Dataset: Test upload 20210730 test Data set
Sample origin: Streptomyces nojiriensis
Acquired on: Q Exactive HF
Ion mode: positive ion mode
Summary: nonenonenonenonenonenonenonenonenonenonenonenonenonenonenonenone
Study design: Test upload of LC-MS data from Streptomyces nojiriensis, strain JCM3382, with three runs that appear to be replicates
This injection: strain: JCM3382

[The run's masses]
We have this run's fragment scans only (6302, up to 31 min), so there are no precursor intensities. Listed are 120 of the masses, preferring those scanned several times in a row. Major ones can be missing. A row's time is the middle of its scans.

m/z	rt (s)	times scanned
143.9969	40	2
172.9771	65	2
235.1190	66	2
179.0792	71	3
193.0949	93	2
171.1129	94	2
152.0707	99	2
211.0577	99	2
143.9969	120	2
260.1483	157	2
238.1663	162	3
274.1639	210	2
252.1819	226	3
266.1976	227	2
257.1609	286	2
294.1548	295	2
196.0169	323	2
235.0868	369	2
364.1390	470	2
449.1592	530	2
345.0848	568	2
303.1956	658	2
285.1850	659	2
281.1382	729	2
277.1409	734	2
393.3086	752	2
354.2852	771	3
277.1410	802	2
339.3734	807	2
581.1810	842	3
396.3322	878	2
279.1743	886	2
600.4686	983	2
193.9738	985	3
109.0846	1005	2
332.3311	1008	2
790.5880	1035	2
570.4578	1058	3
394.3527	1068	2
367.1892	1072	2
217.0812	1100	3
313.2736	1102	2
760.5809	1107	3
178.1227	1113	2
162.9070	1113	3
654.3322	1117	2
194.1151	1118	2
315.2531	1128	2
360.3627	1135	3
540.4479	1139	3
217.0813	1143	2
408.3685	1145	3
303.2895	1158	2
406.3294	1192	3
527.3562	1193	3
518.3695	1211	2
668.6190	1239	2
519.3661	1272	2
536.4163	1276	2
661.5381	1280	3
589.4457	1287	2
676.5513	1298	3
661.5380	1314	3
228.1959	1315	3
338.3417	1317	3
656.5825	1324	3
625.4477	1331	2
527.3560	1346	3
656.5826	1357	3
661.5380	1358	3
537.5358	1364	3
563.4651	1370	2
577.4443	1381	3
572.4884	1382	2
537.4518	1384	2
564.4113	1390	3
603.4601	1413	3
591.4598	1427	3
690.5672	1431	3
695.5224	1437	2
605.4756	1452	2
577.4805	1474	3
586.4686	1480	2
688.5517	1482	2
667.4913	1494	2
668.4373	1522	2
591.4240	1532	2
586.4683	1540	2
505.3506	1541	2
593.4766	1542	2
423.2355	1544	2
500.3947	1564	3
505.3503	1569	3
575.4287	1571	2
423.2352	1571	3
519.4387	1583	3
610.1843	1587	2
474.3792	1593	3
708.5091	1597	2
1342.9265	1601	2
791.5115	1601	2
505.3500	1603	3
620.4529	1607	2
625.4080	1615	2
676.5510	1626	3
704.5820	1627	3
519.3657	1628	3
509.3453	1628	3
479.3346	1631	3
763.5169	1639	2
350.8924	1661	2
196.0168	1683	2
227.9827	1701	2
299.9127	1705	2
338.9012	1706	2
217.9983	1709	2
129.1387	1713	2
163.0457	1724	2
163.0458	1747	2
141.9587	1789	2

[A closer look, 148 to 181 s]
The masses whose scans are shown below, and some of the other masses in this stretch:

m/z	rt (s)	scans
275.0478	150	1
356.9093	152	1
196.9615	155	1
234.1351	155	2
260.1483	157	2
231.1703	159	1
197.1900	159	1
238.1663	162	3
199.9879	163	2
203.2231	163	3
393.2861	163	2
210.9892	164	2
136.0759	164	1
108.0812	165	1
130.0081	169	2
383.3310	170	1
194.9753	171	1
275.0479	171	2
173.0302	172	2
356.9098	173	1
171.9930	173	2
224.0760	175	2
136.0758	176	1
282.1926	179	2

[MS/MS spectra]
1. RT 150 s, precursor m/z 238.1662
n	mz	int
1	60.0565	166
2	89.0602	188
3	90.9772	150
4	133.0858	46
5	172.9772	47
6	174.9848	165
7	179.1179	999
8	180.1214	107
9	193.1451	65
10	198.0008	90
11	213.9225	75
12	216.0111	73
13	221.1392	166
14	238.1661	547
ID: Best ion formula, uncertain: C11H20N5O+. The call may need more than this one scan. Confidence 0.77.
Fragment ions: 179.1179 C10H15N2O+ (CH5N3 lost); 193.1451 C10H17N4+ (CH3NO lost); 238.1661 precursor
Structure candidates for C11H19N5O [M+H]+, most likely first: Argvalin, CC(C)c1ncc(CCCN=C(N)N)[nH]c1=O: 0.39; none of these: 0.61

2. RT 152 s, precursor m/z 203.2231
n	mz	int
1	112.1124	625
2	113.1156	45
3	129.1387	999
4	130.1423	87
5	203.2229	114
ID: [M+H]+, C10H26N4, NCCCNCCCCNCCCN, Spermine [level 2]. (Organic nitrogen compounds / Organonitrogen compounds).
Fragment ions: 129.1387 C7H17N2+ from *CCCCNCCCN; 203.2229 precursor

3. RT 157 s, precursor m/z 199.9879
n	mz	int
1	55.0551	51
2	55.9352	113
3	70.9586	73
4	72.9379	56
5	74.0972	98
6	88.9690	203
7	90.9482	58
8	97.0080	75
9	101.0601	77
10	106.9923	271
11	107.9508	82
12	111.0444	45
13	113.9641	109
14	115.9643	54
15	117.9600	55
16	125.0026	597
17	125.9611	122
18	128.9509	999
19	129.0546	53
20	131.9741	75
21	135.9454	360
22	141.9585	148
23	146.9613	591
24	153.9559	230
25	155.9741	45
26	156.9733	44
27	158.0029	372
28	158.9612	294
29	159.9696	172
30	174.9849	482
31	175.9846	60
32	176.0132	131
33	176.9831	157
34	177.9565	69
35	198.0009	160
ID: Likely iron adduct ion: FeC5H8N2O3+. Confidence 0.95.

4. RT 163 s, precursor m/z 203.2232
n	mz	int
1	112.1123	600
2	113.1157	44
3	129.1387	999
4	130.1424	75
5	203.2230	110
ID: Level 2: Spermine | C10H26N4 | [M+H]+ | NCCCNCCCCNCCCN. Compound class: Organic nitrogen compounds > Organonitrogen compounds.
Fragment ions: 129.1387 C7H17N2+ from *CCCCNCCCN; 203.2230 precursor

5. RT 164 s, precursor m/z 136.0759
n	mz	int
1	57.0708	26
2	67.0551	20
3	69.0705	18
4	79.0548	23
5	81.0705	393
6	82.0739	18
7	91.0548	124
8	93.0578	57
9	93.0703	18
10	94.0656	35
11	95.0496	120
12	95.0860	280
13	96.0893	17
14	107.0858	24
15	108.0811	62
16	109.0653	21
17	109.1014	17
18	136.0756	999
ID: Ion formula C8H10NO+; adduct and structure open. Confidence 0.96.
Fragment ions: 67.0551 C5H7+ (C3H3NO lost); 69.0705 C5H9+ (C3HNO lost); 79.0548 C6H7+ (C2H3NO lost); 81.0705 C6H9+ (C2HNO lost); 91.0548 C7H7+ (CH3NO lost); 93.0578 C6H7N+•; 93.0703 C7H9+ (HNCO lost); 94.0656 C6H8N+ (C2H2O lost); 95.0496 C6H7O+ (C2H3N lost); 108.0811 C7H10N+ (CO lost); 109.0653 C7H9O+ (HCN lost); 136.0756 precursor

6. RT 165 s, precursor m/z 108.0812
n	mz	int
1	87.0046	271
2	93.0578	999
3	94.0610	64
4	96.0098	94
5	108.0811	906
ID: Likely N-Methylaniline, CNc1ccccc1 or a close isomer (C7H9N, [M+H]+). Confidence 0.83. Likely class: Organonitrogen compounds.
Fragment ions: 93.0578 C6H7N+•; 108.0811 precursor
Structure candidates for C7H9N [M+H]+, most likely first: N-Methylaniline, CNc1ccccc1: 0.23; none of these: 0.77

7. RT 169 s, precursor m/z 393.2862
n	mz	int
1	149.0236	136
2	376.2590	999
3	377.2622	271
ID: Best ion formula, uncertain: C21H37N4O3+.

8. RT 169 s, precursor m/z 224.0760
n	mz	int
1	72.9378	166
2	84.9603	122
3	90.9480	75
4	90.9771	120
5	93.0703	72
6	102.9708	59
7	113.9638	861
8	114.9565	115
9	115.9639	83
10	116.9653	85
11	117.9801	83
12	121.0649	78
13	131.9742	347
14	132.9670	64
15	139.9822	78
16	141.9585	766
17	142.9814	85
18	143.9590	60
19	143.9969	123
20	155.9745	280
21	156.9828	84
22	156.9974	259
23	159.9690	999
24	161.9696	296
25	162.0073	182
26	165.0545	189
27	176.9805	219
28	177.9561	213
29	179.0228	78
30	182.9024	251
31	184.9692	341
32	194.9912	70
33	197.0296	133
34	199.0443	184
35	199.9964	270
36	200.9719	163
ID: Fragments with one fitting formula: 121.0649 C8H9O+, 93.0703 C7H9+.

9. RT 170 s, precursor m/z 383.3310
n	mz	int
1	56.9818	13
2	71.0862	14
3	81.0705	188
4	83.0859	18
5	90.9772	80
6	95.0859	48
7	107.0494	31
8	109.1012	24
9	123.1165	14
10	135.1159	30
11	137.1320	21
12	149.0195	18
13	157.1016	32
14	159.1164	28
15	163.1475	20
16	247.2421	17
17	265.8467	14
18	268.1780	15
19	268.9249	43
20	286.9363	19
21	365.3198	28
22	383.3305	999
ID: Ion C27H43O+, likely [M+H]+ of C27H42O; structure open. Confidence 0.92.
Fragment ions: 71.0862 C5H11+; 81.0705 C6H9+; 83.0859 C6H11+; 95.0859 C7H11+; 107.0494 C7H7O+; 109.1012 C8H13+; 123.1165 C9H15+; 137.1320 C10H17+; 157.1016 C12H13+; 159.1164 C12H15+; 163.1475 C12H19+; 247.2421 C18H31+; 383.3305 precursor
Structure candidates, most likely first: 3,5-cholestadien-7-one, CC(C)CCCC(C)C1CCC2C3C(=O)C=C4C=CCCC4(C)C3CCC12C as [M+H]+: 0.17; CC(C)CCCC(C)C1CCC2C3C(C=O)=C4C=CCCC4(C)C3CCC12C as [M+H]+: 0.14; 20,22-dihydroxycholesterol, CC(C)CCC(O)C(C)(O)C1CCC2C3CC=C4CC(O)CCC4(C)C3CCC21C as [M+H-2H2O]+: 0.08; 7-Oxocholesterol, CC(C)CCCC(C)C1CCC2C3C(=O)C=C4CC(O)CCC4(C)C3CCC12C as [M+H-H2O]+: 0.05; none of these: 0.56

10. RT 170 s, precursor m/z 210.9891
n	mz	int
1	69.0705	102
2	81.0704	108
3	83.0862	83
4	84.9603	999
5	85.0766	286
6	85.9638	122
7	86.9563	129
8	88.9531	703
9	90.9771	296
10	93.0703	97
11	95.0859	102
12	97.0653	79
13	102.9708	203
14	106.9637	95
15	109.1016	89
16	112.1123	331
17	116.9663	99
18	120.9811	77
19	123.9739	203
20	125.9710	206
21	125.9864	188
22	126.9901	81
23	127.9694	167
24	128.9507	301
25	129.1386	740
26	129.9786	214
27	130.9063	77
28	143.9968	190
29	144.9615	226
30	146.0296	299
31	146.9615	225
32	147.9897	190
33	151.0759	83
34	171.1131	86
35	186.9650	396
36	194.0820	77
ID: No annotation.

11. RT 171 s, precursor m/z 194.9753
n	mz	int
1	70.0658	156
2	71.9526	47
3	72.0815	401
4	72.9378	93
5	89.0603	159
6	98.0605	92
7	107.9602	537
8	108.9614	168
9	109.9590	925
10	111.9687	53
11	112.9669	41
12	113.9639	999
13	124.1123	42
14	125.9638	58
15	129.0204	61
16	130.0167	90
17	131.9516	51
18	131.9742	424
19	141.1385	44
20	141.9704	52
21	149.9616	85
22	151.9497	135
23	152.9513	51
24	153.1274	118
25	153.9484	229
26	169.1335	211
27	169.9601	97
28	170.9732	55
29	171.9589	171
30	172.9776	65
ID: Likely inorganic or metal-containing ion. Confidence 0.80.

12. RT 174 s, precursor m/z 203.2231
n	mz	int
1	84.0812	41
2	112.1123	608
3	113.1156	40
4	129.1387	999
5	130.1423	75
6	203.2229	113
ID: Spermine, C10H26N4, [M+H]+, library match (level 2). SMILES NCCCNCCCCNCCCN. Belongs to Organonitrogen compounds.
Fragment ions: 84.0812 C5H10N+; 129.1387 C7H17N2+ from *CCCCNCCCN; 203.2229 precursor

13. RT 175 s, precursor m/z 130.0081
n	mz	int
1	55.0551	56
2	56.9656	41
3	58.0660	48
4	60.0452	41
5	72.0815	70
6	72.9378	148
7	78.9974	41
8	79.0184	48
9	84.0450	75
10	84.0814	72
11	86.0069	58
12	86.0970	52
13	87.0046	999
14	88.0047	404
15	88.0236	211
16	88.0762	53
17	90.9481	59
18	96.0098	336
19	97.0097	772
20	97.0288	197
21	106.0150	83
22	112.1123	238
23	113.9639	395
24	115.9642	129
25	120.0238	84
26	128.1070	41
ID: Fragments with one fitting formula: 97.0288 C5H5O2+.

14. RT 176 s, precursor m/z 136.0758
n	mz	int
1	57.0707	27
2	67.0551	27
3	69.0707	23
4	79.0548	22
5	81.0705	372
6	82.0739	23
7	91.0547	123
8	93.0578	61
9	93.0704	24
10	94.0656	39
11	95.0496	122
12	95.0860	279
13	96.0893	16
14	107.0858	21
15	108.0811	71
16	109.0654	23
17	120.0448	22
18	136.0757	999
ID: Ion formula C8H10NO+; adduct and structure open. Confidence 0.96.
Fragment ions: 67.0551 C5H7+ (C3H3NO lost); 69.0707 C5H9+ (C3HNO lost); 79.0548 C6H7+ (C2H3NO lost); 81.0705 C6H9+ (C2HNO lost); 91.0547 C7H7+ (CH3NO lost); 93.0578 C6H7N+•; 93.0704 C7H9+ (HNCO lost); 94.0656 C6H8N+ (C2H2O lost); 95.0496 C6H7O+ (C2H3N lost); 108.0811 C7H10N+ (CO lost); 109.0654 C7H9O+ (HCN lost); 120.0448 C7H6NO+ (CH4 lost); 136.0757 precursor

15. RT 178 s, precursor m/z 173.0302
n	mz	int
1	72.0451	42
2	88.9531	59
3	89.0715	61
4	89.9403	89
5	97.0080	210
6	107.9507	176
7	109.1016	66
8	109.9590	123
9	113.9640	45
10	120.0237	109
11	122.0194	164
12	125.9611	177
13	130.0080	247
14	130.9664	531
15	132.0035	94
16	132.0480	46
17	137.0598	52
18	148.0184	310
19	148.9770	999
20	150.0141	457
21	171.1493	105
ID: Unassigned.

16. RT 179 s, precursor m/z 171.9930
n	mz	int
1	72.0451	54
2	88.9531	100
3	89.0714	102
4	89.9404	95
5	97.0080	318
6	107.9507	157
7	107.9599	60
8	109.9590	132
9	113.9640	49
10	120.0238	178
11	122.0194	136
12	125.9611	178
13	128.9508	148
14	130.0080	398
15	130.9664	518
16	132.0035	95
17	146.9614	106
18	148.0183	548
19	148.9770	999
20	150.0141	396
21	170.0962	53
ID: Likely iron adduct ion: FeC4H8N2O2+. Confidence 0.96.

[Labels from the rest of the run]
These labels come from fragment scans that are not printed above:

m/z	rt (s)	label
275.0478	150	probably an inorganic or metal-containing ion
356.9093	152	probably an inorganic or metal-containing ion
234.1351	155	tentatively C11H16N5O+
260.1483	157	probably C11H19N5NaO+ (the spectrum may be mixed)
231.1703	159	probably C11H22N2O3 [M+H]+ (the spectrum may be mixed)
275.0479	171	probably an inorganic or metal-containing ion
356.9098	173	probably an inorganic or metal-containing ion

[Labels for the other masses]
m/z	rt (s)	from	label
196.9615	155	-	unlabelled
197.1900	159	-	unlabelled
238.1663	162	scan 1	tentatively C11H20N5O+
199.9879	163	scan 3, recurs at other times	probably an iron adduct ion (perhaps background, or a peak's tail)
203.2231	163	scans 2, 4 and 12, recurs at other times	putatively Spermine, C10H26N4 [M+H]+ (perhaps background, or a peak's tail)
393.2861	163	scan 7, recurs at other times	tentatively C21H37N4O3+ (perhaps background, or a peak's tail)
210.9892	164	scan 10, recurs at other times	unlabelled (perhaps background, or a peak's tail)
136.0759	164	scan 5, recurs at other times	C8H10NO+ (perhaps background, or a peak's tail)
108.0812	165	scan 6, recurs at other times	likely N-Methylaniline or an isomer, C7H9N [M+H]+ (perhaps background, or a peak's tail)
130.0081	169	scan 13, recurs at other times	unlabelled (perhaps background, or a peak's tail)
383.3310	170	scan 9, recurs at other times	probably C27H42O [M+H]+ (perhaps background, or a peak's tail)
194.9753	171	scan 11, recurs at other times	probably an inorganic or metal-containing ion (perhaps background, or a peak's tail)
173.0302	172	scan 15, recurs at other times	unlabelled (perhaps background, or a peak's tail)
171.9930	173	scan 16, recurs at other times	probably an iron adduct ion (perhaps background, or a peak's tail)
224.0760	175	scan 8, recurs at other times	unlabelled (perhaps background, or a peak's tail)
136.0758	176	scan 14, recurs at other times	C8H10NO+ (perhaps background, or a peak's tail)
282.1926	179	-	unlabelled